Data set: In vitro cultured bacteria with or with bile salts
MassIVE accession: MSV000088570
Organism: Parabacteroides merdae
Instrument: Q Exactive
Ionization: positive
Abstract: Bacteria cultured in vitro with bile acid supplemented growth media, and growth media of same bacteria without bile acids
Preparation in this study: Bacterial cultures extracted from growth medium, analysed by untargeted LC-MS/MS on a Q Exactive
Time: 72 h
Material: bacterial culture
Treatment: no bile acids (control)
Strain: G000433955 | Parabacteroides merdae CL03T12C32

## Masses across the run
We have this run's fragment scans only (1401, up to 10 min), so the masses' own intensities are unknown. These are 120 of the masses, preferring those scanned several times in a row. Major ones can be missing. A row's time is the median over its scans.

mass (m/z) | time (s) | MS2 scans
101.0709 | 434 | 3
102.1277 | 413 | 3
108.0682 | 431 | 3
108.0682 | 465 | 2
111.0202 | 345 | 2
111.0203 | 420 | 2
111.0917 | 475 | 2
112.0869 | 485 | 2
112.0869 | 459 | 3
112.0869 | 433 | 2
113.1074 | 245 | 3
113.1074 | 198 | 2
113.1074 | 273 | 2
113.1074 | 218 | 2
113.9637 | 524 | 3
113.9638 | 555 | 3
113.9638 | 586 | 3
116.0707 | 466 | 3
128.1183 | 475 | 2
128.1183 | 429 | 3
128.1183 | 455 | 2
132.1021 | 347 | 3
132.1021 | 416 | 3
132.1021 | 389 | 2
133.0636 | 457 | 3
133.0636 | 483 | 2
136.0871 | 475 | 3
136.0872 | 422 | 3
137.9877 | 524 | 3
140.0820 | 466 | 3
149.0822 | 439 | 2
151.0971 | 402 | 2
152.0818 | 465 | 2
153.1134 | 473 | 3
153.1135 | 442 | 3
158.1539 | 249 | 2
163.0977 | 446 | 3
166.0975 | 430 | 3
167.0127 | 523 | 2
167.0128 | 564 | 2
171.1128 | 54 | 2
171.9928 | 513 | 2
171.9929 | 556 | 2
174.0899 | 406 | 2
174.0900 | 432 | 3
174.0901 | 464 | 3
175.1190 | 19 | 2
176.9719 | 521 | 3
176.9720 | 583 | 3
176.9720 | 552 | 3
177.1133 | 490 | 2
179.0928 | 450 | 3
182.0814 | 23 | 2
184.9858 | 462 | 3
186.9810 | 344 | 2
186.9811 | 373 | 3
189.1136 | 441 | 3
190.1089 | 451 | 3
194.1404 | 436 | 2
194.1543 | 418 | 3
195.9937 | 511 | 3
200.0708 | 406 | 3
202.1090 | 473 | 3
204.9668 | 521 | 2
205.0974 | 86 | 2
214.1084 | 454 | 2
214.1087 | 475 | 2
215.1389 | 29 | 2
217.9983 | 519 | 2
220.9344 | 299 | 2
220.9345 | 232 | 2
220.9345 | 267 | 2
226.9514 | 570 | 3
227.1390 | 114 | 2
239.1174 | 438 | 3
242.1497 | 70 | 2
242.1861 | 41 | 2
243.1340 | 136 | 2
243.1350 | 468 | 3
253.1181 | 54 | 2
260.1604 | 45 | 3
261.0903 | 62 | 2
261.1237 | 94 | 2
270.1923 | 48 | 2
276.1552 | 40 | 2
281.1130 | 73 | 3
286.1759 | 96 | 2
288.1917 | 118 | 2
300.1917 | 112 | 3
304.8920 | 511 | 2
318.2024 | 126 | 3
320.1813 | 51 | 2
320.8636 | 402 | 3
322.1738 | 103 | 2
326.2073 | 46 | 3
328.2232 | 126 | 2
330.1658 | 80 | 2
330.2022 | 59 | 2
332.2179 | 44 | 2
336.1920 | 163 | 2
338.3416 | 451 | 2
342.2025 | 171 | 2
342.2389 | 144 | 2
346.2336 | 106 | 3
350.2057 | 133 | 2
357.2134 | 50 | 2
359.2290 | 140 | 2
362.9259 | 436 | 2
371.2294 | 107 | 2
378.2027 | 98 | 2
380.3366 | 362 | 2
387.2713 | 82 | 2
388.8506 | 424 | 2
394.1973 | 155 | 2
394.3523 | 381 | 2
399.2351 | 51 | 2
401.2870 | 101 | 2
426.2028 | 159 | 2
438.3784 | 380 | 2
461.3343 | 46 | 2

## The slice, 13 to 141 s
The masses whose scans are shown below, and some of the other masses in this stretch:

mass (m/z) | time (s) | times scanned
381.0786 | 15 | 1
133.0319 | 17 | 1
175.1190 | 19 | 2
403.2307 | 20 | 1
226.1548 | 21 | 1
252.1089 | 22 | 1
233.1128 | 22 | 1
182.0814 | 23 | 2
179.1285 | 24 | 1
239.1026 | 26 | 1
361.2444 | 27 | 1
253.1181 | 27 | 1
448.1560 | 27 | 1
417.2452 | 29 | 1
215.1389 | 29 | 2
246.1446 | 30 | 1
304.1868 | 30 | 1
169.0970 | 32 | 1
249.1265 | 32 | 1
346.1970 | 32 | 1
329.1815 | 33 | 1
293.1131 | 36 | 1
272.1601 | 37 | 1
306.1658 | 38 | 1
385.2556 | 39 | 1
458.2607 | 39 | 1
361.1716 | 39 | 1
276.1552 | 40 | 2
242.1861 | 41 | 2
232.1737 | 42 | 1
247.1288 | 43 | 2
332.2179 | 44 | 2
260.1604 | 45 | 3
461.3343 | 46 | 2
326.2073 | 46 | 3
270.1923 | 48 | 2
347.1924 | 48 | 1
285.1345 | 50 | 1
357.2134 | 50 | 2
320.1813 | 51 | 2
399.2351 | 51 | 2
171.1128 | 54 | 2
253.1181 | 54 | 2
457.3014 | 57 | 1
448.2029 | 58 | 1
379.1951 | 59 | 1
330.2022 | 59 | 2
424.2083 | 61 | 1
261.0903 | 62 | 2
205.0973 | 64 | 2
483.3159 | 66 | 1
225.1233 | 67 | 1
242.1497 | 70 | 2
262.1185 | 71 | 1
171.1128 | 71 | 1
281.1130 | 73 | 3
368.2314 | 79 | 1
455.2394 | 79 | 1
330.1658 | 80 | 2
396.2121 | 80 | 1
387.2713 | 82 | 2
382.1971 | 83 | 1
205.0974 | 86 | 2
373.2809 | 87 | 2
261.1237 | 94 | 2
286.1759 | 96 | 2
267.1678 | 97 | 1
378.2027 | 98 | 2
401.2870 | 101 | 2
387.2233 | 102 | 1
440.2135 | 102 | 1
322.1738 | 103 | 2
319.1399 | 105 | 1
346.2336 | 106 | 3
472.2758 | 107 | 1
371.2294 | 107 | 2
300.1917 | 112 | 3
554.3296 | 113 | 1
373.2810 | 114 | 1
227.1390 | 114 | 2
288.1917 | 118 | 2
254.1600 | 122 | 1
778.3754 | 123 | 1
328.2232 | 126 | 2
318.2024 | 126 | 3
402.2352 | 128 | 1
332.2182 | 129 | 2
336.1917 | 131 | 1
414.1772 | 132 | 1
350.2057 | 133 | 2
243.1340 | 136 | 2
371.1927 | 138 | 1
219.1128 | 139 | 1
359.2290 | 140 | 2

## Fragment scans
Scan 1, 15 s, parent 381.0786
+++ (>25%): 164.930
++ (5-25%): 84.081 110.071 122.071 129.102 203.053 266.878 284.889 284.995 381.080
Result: Low-mass fragments fit 129.102 C6H13N2O+, 122.071 C6H8N3+, 110.071 C5H8N3+, 84.081 C5H10N+.

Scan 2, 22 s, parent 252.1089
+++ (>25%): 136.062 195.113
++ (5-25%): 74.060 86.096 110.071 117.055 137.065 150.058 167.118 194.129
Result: [M+H]+ of C10H13N5O3; a weak lead is Deoxyadenosine, Nc1ncnc2c1ncn2C1CC(O)C(CO)O1 or something close to it.
Peak formulas, by exact mass: 136.062 C5H6N5+ | 117.055 C5H9O3+ | 110.071 C5H8N3+ | 74.060 C3H8NO+
Candidates for C10H13N5O3 [M+H]+, with the chance of each: Deoxyadenosine, Nc1ncnc2c1ncn2C1CC(O)C(CO)O1: 39% | 5'-deoxyadenosine, CC1OC(n2cnc3c(N)ncnc32)C(O)C1O: 6% | cordycepin, Nc1ncnc2c1ncn2C1OC(CO)CC1O: 5% | none of these: 50%

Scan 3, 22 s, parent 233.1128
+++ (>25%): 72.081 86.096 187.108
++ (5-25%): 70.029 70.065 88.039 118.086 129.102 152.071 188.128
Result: C9H17N2O5+; most likely C9H16N2O5 as [M+H]+. No structure assigned.
Peak formulas, by exact mass: 187.108 C8H15N2O3+ (CH2O2 lost) | 152.071 C8H10NO2+ | 129.102 C6H13N2O+ | 118.086 C5H12NO2+ | 88.039 C3H6NO2+ | 86.096 C5H12N+ | 72.081 C4H10N+ | 70.065 C4H8N+ | 70.029 C3H4NO+
Candidates for C9H16N2O5 [M+H]+, with the chance of each: Aspartyl-Valine, CC(C)C(NC(=O)C(N)CC(=O)O)C(=O)O: 18% | none of these: 82%

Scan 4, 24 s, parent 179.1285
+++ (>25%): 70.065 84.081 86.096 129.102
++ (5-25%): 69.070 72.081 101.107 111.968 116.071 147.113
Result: Low-mass fragments fit 147.113 C6H15N2O2+, 101.107 C5H13N2+, 86.096 C5H12N+, 84.081 C5H10N+, 72.081 C4H10N+, 70.065 C4H8N+. Possible markers: 86.096 (leucine or isoleucine immonium), 84.081 (lysine or pipecolate immonium), 70.065 (proline immonium). Candidate ion formulas, none certain: C9H15N4+ 0.20.

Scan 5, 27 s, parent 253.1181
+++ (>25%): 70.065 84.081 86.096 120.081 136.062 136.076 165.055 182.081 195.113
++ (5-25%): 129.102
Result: C12H17N2O4+; most likely C12H16N2O4 as [M+H]+. No structure assigned.
Peak formulas, by exact mass: 195.113 C10H15N2O2+ (C2H2O2 lost) | 182.081 C9H12NO3+ (C3H5NO lost) | 165.055 C9H9O3+ (C3H8N2O lost) | 136.076 C8H10NO+ | 129.102 C6H13N2O+ | 120.081 C8H10N+ | 86.096 C5H12N+ | 84.081 C5H10N+ | 70.065 C4H8N+
Candidates for C12H16N2O4 [M+H]+, with the chance of each: CC(N)C(=O)NC(Cc1ccc(O)cc1)C(=O)O: 48% | H-Beta-Ala-Tyr-OH, NCCC(=O)NC(Cc1ccc(O)cc1)C(=O)O: 4% | CNCC(=O)NC(Cc1ccc(O)cc1)C(=O)O: 4% | none of these: 44%

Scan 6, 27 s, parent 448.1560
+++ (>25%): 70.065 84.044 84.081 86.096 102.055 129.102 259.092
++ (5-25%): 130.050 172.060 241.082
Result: C17H26N3O11+; most likely C17H25N3O11 as [M+H]+. No structure assigned.
Peak formulas, by exact mass: 259.092 C10H15N2O6+ | 241.082 C10H13N2O5+ | 172.060 C7H10NO4+ | 130.050 C5H8NO3+ | 129.102 C6H13N2O+ | 102.055 C4H8NO2+ | 86.096 C5H12N+ | 84.081 C5H10N+ | 84.044 C4H6NO+ | 70.065 C4H8N+
Candidates for C17H25N3O11 [M+H]+, with the chance of each: CC(=O)NC(CCC(=O)O)C(=O)NC(CCC(=O)O)C(=O)NC(CCC(=O)O)C(=O)O (in silico): 13% | none of these: 87%

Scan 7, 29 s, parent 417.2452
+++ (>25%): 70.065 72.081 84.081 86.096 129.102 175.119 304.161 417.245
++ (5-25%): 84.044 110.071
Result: C17H33N6O6+; most likely C17H32N6O6 as [M+H]+. No structure assigned.
Peak formulas, by exact mass: 417.245 C17H33N6O6+ (precursor) | 304.161 C11H22N5O5+ | 175.119 C6H15N4O2+ | 129.102 C6H13N2O+ | 110.071 C5H8N3+ | 86.096 C5H12N+ | 84.081 C5H10N+ | 84.044 C4H6NO+ | 72.081 C4H10N+ | 70.065 C4H8N+

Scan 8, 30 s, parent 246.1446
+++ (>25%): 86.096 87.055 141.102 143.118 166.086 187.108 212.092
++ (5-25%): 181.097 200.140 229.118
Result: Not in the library, but it fragments like aspartylleucine (CC(C)CC(NC(=O)C(N)CC(=O)O)C(=O)O) offset by -0.9840 = +HN -O. (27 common, 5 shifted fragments) That gives C10H19N3O4 ([M+H]+). The link is tentative.
Peak formulas, by exact mass: 229.118 C10H17N2O4+ (NH3 lost) | 200.140 C9H18N3O2+ (CH2O2 lost) | 187.108 C8H15N2O3+ (C2H5NO lost) | 166.086 C9H12NO2+ | 143.118 C7H15N2O+ | 141.102 C7H13N2O+ | 87.055 C3H7N2O+ | 86.096 C5H12N+

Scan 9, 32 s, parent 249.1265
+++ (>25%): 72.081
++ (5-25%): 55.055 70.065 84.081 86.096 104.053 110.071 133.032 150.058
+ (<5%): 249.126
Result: Level 2: C10H20N2O3S | [M+H]+ | CSCCC(NC(=O)C(N)C(C)C)C(=O)O.
Peak formulas, by exact mass: 249.126 C10H21N2O3S+ (precursor) | 150.058 C5H12NO2S+ from *NC(CCSC)C(=O)O | 133.032 C5H9O2S+ from *C(CCSC)C(=O)O | 104.053 C4H10NS+ | 86.096 C5H12N+ | 84.081 C5H10N+ | 72.081 C4H10N+ valine immonium | 70.065 C4H8N+ | 55.055 C4H7+

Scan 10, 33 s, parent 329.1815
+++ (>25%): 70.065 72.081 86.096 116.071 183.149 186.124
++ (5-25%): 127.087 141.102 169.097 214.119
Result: C14H25N4O5+; most likely C14H24N4O5 as [M+H]+. No structure assigned.
Peak formulas, by exact mass: 214.119 C9H16N3O3+ | 186.124 C8H16N3O2+ | 183.149 C10H19N2O+ | 169.097 C8H13N2O2+ | 141.102 C7H13N2O+ | 127.087 C6H11N2O+ | 116.071 C5H10NO2+ | 86.096 C5H12N+ | 72.081 C4H10N+ | 70.065 C4H8N+
Candidates for C14H24N4O5 [M+H]+, with the chance of each: Asn-Val-Pro, CC(C)C(NC(=O)C(N)CC(N)=O)C(=O)N1CCCC1C(=O)O: 14% | none of these: 86%

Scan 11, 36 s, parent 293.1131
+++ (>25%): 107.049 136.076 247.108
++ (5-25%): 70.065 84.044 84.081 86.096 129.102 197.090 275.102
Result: C14H17N2O5+; most likely C14H16N2O5 as [M+H]+. No structure assigned. Class: Carboxylic acids and derivatives.
Peak formulas, by exact mass: 275.102 C14H15N2O4+ (H2O lost) | 247.108 C13H15N2O3+ (CH2O2 lost) | 136.076 C8H10NO+ | 129.102 C6H13N2O+ | 107.049 C7H7O+ | 86.096 C5H12N+ | 84.081 C5H10N+ | 84.044 C4H6NO+ | 70.065 C4H8N+
Candidates for C14H16N2O5 [M+H]+, with the chance of each: O=C(O)CCC1NC(=O)C(Cc2ccc(O)cc2)NC1=O (in silico): 14% | none of these: 86%

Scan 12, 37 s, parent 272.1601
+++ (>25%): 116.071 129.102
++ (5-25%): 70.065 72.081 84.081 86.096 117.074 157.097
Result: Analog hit: Valylproline | CC(C)C(N)C(=O)N1CCCC1C(=O)O | [M+H]+ | delta +57.0215 | +C2H3NO. 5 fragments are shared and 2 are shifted. Likely C12H21N3O4, observed as [M+H]+. The link is tentative.
Peak formulas, by exact mass: 129.102 C6H13N2O+ | 116.071 C5H10NO2+ | 86.096 C5H12N+ | 84.081 C5H10N+ | 72.081 C4H10N+ | 70.065 C4H8N+

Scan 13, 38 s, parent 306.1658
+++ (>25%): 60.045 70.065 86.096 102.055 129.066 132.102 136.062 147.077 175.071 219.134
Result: C12H24N3O6+; most likely C12H23N3O6 as [M+H]+. No structure assigned.
Peak formulas, by exact mass: 219.134 C9H19N2O4+ (C3H5NO2 lost) | 175.071 C6H11N2O4+ | 147.077 C5H11N2O3+ | 132.102 C6H14NO2+ | 129.066 C5H9N2O2+ | 102.055 C4H8NO2+ | 86.096 C5H12N+ | 70.065 C4H8N+ | 60.045 C2H6NO+
Candidates for C12H23N3O6 [M+H]+, with the chance of each: Ser-Ser-Leu, CC(C)CC(NC(=O)C(CO)NC(=O)C(N)CO)C(=O)O: 49% | Ser-Ser-Ile, CCC(C)C(NC(=O)C(CO)NC(=O)C(N)CO)C(=O)O: 10% | none of these: 41%

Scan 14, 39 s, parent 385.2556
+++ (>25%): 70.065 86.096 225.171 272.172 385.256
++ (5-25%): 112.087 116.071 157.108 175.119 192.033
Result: C17H33N6O4+; most likely C17H32N6O4 as [M+H]+. No structure assigned.
Peak formulas, by exact mass: 385.256 C17H33N6O4+ (precursor) | 272.172 C11H22N5O3+ | 225.171 C11H21N4O+ | 175.119 C6H15N4O2+ | 157.108 C6H13N4O+ | 116.071 C5H10NO2+ | 112.087 C5H10N3+ | 86.096 C5H12N+ | 70.065 C4H8N+

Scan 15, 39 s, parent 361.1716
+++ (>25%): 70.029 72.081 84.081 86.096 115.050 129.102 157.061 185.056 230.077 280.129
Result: C14H25N4O7+; most likely C14H24N4O7 as [M+H]+. No structure assigned.
Peak formulas, by exact mass: 280.129 C13H18N3O4+ | 230.077 C8H12N3O5+ | 185.056 C7H9N2O4+ | 157.061 C6H9N2O3+ | 129.102 C6H13N2O+ | 115.050 C4H7N2O2+ | 86.096 C5H12N+ | 84.081 C5H10N+ | 72.081 C4H10N+ | 70.029 C3H4NO+

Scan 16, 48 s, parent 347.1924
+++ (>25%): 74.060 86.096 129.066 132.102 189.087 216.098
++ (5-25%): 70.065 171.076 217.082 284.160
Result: C14H27N4O6+; most likely C14H26N4O6 as [M+H]+. No structure assigned.
Peak formulas, by exact mass: 284.160 C13H22N3O4+ (CH5NO2 lost) | 217.082 C8H13N2O5+ | 216.098 C8H14N3O4+ | 189.087 C7H13N2O4+ | 171.076 C7H11N2O3+ | 132.102 C6H14NO2+ | 129.066 C5H9N2O2+ | 86.096 C5H12N+ | 74.060 C3H8NO+ | 70.065 C4H8N+

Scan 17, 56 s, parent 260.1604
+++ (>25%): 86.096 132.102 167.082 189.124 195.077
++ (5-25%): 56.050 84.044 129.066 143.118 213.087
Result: C11H22N3O4+; most likely C11H21N3O4 as [M+H]+. No structure assigned. This scan alone may not settle the call.
Peak formulas, by exact mass: 189.124 C8H17N2O3+ (C3H5NO lost) | 167.082 C8H11N2O2+ | 143.118 C7H15N2O+ | 132.102 C6H14NO2+ | 129.066 C5H9N2O2+ | 86.096 C5H12N+ | 84.044 C4H6NO+ | 56.050 C3H6N+

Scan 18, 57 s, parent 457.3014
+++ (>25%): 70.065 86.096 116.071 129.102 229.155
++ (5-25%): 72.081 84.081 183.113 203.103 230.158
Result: Composition C22H41N4O6+; not identified further.
Peak formulas, by exact mass: 229.155 C11H21N2O3+ | 203.103 C8H15N2O4+ | 183.113 C9H15N2O2+ | 129.102 C6H13N2O+ | 116.071 C5H10NO2+ | 86.096 C5H12N+ | 84.081 C5H10N+ | 72.081 C4H10N+ | 70.065 C4H8N+

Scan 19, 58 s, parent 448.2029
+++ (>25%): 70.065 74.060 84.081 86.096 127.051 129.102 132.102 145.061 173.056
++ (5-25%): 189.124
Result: C17H30N5O9+; most likely C17H29N5O9 as [M+H]+. No structure assigned.
Peak formulas, by exact mass: 189.124 C8H17N2O3+ | 173.056 C6H9N2O4+ | 145.061 C5H9N2O3+ | 132.102 C6H14NO2+ | 129.102 C6H13N2O+ | 127.051 C5H7N2O2+ | 86.096 C5H12N+ | 84.081 C5H10N+ | 74.060 C3H8NO+ | 70.065 C4H8N+

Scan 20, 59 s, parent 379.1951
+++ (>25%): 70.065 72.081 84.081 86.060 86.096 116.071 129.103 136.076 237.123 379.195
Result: C16H28N4NaO5+; most likely C16H28N4O5 as [M+Na]+. No structure assigned. This ion alone may not settle the call.
Peak formulas, by exact mass: 379.195 C16H28N4NaO5+ (precursor) | 237.123 C12H17N2O3+ | 136.076 C8H10NO+ | 129.103 C6H13N2O+ | 116.071 C5H10NO2+ | 86.096 C5H12N+ | 86.060 C4H8NO+ | 84.081 C5H10N+ | 72.081 C4H10N+ | 70.065 C4H8N+

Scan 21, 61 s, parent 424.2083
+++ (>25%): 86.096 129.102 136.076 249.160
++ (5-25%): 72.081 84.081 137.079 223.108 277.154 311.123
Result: C20H30N3O7+; most likely C20H29N3O7 as [M+H]+. No structure assigned.
Peak formulas, by exact mass: 311.123 C14H19N2O6+ | 277.154 C15H21N2O3+ | 249.160 C14H21N2O2+ | 223.108 C11H15N2O3+ | 136.076 C8H10NO+ | 129.102 C6H13N2O+ | 86.096 C5H12N+ | 84.081 C5H10N+ | 72.081 C4H10N+
Candidates for C20H29N3O7 [M+H]+, with the chance of each: Ile-Tyr-Glu, CCC(C)C(N)C(=O)NC(Cc1ccc(O)cc1)C(=O)NC(CCC(=O)O)C(=O)O: 43% | Leu-Tyr-Glu, CC(C)CC(N)C(=O)NC(Cc1ccc(O)cc1)C(=O)NC(CCC(=O)O)C(=O)O: 7% | none of these: 50%

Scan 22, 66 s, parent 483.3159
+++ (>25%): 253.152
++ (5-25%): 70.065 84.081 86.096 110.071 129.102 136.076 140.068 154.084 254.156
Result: Best ion formula, uncertain: C22H44N4NaO6+. Class: Carboxylic acids and derivatives.
Peak formulas, by exact mass: 253.152 C11H22N2NaO3+ | 154.084 C6H13NNaO2+ | 140.068 C5H11NNaO2+ | 136.076 C8H10NO+ | 129.102 C6H13N2O+ | 110.071 C5H8N3+ | 86.096 C5H12N+ | 84.081 C5H10N+ | 70.065 C4H8N+

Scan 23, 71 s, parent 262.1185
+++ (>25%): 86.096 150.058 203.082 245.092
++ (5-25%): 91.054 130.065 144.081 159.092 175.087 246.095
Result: Composition C13H16N3O3+; not identified further.
Peak formulas, by exact mass: 245.092 C13H13N2O3+ (NH3 lost) | 203.082 C11H11N2O2+ (C2H5NO lost) | 175.087 C10H11N2O+ (C3H5NO2 lost) | 159.092 C10H11N2+ | 144.081 C10H10N+ | 130.065 C9H8N+ | 91.054 C7H7+ | 86.096 C5H12N+
Candidates for C13H15N3O3 [M+H]+, with the chance of each: Trp-gly, NC(Cc1c[nH]c2ccccc12)C(=O)NCC(=O)O: 11% | none of these: 89%

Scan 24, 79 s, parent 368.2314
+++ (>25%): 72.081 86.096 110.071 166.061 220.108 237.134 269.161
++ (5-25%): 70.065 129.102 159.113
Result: Low-mass fragments fit 159.113 C7H15N2O2+, 129.102 C6H13N2O+, 110.071 C5H8N3+, 86.096 C5H12N+, 72.081 C4H10N+, 70.065 C4H8N+. Possible markers: 110.071 (histidine immonium), 86.096 (leucine or isoleucine immonium), 70.065 (proline immonium).

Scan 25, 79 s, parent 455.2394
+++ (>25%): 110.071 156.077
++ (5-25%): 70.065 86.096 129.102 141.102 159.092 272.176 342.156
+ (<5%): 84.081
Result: C23H31N6O4+; most likely C23H30N6O4 as [M+H]+. No structure assigned.
Peak formulas, by exact mass: 342.156 C17H20N5O3+ | 272.176 C16H22N3O+ | 159.092 C10H11N2+ | 156.077 C6H10N3O2+ | 141.102 C7H13N2O+ | 129.102 C6H13N2O+ | 110.071 C5H8N3+ | 86.096 C5H12N+ | 84.081 C5H10N+ | 70.065 C4H8N+
Candidates for C23H30N6O4 [M+H]+, with the chance of each: CCC(C)C(N)C(=O)NC(Cc1c[nH]c2ccccc12)C(=O)NC(Cc1cnc[nH]1)C(=O)O: 49% | CC(C)CC(N)C(=O)NC(Cc1c[nH]c2ccccc12)C(=O)NC(Cc1cnc[nH]1)C(=O)O: 10% | none of these: 41%

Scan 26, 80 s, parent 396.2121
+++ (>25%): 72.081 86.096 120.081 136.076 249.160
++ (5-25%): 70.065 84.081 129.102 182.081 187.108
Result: [M+H]+ of C19H29N3O6; a weak lead is Leu-Tyr-Thr, CC(C)CC(N)C(=O)NC(Cc1ccc(O)cc1)C(=O)NC(C(=O)O)C(C)O or something close to it.
Peak formulas, by exact mass: 249.160 C14H21N2O2+ | 187.108 C8H15N2O3+ | 182.081 C9H12NO3+ | 136.076 C8H10NO+ | 129.102 C6H13N2O+ | 120.081 C8H10N+ | 86.096 C5H12N+ | 84.081 C5H10N+ | 72.081 C4H10N+ | 70.065 C4H8N+

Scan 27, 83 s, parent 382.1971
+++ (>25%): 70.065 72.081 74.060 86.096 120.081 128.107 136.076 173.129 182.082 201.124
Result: C18H28N3O6+; most likely C18H27N3O6 as [M+H]+. No structure assigned.
Peak formulas, by exact mass: 201.124 C9H17N2O3+ | 182.082 C9H12NO3+ | 173.129 C8H17N2O2+ | 136.076 C8H10NO+ | 128.107 C7H14NO+ | 120.081 C8H10N+ | 86.096 C5H12N+ | 74.060 C3H8NO+ | 72.081 C4H10N+ | 70.065 C4H8N+
Candidates for C18H27N3O6 [M+H]+, with the chance of each: Val-Thr-Tyr, CC(C)C(N)C(=O)NC(C(=O)NC(Cc1ccc(O)cc1)C(=O)O)C(C)O: 52% | Thr-Val-Tyr, CC(C)C(NC(=O)C(N)C(C)O)C(=O)NC(Cc1ccc(O)cc1)C(=O)O: 3% | none of these: 45%

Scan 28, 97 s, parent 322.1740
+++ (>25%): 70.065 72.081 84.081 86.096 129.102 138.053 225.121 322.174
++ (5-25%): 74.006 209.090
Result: C14H25N3NaO4+; most likely C14H25N3O4 as [M+Na]+. No structure assigned.
Peak formulas, by exact mass: 322.174 C14H25N3NaO4+ (precursor) | 225.121 C9H18N2NaO3+ (C5H7NO lost) | 209.090 C8H14N2NaO3+ | 138.053 C5H9NNaO2+ | 129.102 C6H13N2O+ | 86.096 C5H12N+ | 84.081 C5H10N+ | 72.081 C4H10N+ | 70.065 C4H8N+

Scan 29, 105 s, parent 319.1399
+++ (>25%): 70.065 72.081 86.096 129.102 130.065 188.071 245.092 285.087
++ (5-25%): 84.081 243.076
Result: Likely Asn-Trp, NC(=O)CC(N)C(=O)NC(Cc1c[nH]c2ccccc12)C(=O)O or a close isomer (C15H18N4O4, [M+H]+).
Peak formulas, by exact mass: 245.092 C13H13N2O3+ (C2H6N2O lost) | 243.076 C13H11N2O3+ (C2H8N2O lost) | 188.071 C11H10NO2+ | 130.065 C9H8N+ | 129.102 C6H13N2O+ | 86.096 C5H12N+ | 84.081 C5H10N+ | 72.081 C4H10N+ | 70.065 C4H8N+

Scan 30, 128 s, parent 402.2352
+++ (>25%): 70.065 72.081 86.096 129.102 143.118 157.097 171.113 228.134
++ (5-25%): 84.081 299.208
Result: C17H32N5O6+; most likely C17H31N5O6 as [M+H]+. No structure assigned.
Peak formulas, by exact mass: 299.208 C14H27N4O3+ | 228.134 C10H18N3O3+ | 171.113 C8H15N2O2+ | 157.097 C7H13N2O2+ | 143.118 C7H15N2O+ | 129.102 C6H13N2O+ | 86.096 C5H12N+ | 84.081 C5H10N+ | 72.081 C4H10N+ | 70.065 C4H8N+

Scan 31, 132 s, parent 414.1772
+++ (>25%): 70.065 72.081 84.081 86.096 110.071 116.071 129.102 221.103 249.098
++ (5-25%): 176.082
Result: Best ion formula, uncertain: C20H24N5O5+.
Peak formulas, by exact mass: 249.098 C11H13N4O3+ | 221.103 C10H13N4O2+ | 176.082 C9H10N3O+ | 129.102 C6H13N2O+ | 116.071 C5H10NO2+ | 110.071 C5H8N3+ | 86.096 C5H12N+ | 84.081 C5H10N+ | 72.081 C4H10N+ | 70.065 C4H8N+

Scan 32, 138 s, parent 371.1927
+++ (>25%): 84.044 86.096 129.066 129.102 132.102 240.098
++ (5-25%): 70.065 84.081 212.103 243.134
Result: C16H27N4O6+; most likely C16H26N4O6 as [M+H]+. No structure assigned.
Peak formulas, by exact mass: 243.134 C11H19N2O4+ | 240.098 C10H14N3O4+ | 212.103 C9H14N3O3+ | 132.102 C6H14NO2+ | 129.102 C6H13N2O+ | 129.066 C5H9N2O2+ | 86.096 C5H12N+ | 84.081 C5H10N+ | 84.044 C4H6NO+ | 70.065 C4H8N+
Candidates for C16H26N4O6 [M+H]+, with the chance of each: CC(C)CC(NC(=O)C(CCC(N)=O)NC(=O)C1CCC(=O)N1)C(=O)O (in silico): 9% | CCC(C)C(NC(=O)C(CCC(N)=O)NC(=O)C1CCC(=O)N1)C(=O)O (in silico): 3% | none of these: 88%

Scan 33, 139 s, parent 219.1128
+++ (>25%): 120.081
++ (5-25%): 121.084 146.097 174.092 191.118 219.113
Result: Composition C12H15N2O2+; not identified further. Class: Carboxylic acids and derivatives.
Peak formulas, by exact mass: 219.113 C12H15N2O2+ (precursor) | 191.118 C11H15N2O+ (CO lost) | 174.092 C11H12NO+ (CH3NO lost) | 146.097 C10H12N+ (C2H3NO2 lost) | 120.081 C8H10N+ (C4H5NO2 lost)
Candidates for C12H14N2O2 [M+H]+, with the chance of each: Cyclo(L-Phe-Ala), CC1NC(=O)C(Cc2ccccc2)NC1=O: 46% | none of these: 54%

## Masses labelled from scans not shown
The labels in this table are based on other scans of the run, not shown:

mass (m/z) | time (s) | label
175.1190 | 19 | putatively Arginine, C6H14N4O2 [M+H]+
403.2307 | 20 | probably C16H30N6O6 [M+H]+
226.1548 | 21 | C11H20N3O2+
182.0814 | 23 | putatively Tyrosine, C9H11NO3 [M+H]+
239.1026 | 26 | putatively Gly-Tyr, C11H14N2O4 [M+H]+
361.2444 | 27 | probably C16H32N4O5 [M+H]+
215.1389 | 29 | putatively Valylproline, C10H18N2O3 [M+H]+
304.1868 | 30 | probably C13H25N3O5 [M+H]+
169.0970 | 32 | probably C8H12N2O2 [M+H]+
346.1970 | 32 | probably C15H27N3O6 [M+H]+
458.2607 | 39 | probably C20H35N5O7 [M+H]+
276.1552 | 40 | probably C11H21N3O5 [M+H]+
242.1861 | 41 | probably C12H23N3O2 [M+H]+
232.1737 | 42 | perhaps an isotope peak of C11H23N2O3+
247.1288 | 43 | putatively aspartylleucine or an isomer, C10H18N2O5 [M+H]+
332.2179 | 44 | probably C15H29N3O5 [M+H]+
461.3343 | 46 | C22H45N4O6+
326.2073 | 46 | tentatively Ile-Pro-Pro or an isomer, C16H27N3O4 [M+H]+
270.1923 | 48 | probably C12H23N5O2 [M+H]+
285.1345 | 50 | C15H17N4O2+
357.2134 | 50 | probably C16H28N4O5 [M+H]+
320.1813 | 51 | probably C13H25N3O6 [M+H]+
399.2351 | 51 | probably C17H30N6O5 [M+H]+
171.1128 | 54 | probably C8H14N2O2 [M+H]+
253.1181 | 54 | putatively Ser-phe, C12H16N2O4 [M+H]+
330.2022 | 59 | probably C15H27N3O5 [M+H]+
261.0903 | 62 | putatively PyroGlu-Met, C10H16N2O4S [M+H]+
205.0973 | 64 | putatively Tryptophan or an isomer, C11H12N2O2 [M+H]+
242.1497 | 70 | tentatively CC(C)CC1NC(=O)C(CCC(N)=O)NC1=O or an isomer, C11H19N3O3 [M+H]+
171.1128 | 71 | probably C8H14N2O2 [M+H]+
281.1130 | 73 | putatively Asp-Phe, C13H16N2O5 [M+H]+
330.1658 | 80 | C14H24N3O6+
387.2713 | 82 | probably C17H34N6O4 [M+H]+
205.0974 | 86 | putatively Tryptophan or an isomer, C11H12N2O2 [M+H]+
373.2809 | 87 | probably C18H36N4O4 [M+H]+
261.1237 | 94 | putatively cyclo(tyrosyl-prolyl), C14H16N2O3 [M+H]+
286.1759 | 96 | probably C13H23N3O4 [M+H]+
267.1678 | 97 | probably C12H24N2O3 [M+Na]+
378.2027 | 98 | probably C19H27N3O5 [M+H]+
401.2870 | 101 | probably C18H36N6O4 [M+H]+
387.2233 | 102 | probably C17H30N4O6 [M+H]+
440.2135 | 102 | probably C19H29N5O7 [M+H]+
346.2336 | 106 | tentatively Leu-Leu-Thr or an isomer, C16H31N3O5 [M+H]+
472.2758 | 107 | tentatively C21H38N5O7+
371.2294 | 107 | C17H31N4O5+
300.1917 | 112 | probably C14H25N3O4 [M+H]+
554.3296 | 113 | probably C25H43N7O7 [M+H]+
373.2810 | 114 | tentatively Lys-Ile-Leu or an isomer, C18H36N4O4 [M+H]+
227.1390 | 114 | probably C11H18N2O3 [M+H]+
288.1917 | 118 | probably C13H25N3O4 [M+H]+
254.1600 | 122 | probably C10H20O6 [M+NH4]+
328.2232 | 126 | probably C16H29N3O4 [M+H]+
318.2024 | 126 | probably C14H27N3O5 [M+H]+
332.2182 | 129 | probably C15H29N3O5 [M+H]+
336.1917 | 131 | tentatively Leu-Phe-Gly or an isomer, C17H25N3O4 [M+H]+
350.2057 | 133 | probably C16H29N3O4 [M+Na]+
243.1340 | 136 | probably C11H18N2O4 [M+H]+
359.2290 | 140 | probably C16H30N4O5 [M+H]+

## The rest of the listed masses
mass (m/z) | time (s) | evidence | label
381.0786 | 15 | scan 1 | no label
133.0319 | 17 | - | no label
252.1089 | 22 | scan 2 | tentatively Deoxyadenosine or an isomer, C10H13N5O3 [M+H]+
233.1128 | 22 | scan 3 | probably C9H16N2O5 [M+H]+
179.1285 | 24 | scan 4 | no label
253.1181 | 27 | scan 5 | probably C12H16N2O4 [M+H]+
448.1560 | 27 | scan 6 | probably C17H25N3O11 [M+H]+
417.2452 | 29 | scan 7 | probably C17H32N6O6 [M+H]+
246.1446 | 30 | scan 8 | probably C10H19N3O4 [M+H]+
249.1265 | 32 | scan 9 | putatively CSCCC(NC(=O)C(N)C(C)C)C(=O)O, C10H20N2O3S [M+H]+
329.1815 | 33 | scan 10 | probably C14H24N4O5 [M+H]+
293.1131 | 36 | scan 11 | probably C14H16N2O5 [M+H]+
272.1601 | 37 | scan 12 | probably C12H21N3O4 [M+H]+
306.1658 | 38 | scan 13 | probably C12H23N3O6 [M+H]+
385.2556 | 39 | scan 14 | probably C17H32N6O4 [M+H]+
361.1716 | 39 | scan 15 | probably C14H24N4O7 [M+H]+
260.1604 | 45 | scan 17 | probably C11H21N3O4 [M+H]+
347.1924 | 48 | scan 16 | probably C14H26N4O6 [M+H]+
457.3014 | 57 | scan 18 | C22H41N4O6+
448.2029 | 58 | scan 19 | probably C17H29N5O9 [M+H]+
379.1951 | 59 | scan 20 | probably C16H28N4O5 [M+Na]+
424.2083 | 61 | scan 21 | probably C20H29N3O7 [M+H]+
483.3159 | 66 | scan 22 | tentatively C22H44N4NaO6+
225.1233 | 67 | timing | probably [M+H-NH3]+ of the molecule that gives 242.1497 (tentatively CC(C)CC1NC(=O)C(CCC(N)=O)NC1=O or an isomer)
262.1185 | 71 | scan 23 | C13H16N3O3+
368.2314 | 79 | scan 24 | no label
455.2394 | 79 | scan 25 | probably C23H30N6O4 [M+H]+
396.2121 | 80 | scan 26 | tentatively Leu-Tyr-Thr or an isomer, C19H29N3O6 [M+H]+
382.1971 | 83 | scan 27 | probably C18H27N3O6 [M+H]+
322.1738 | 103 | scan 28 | probably C14H25N3O4 [M+Na]+
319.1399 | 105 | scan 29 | likely Asn-Trp or an isomer, C15H18N4O4 [M+H]+
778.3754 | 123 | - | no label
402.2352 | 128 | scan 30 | probably C17H31N5O6 [M+H]+
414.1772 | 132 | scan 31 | tentatively C20H24N5O5+
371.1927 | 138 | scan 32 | probably C16H26N4O6 [M+H]+
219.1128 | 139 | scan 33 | C12H15N2O2+

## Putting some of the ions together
- At 70 s, 2 masses probably come from one molecule, tentatively CC(C)CC1NC(=O)C(CCC(N)=O)NC1=O or an isomer (C11H19N3O3): 242.1497 [M+H]+ and 225.1233 [M+H-NH3]+.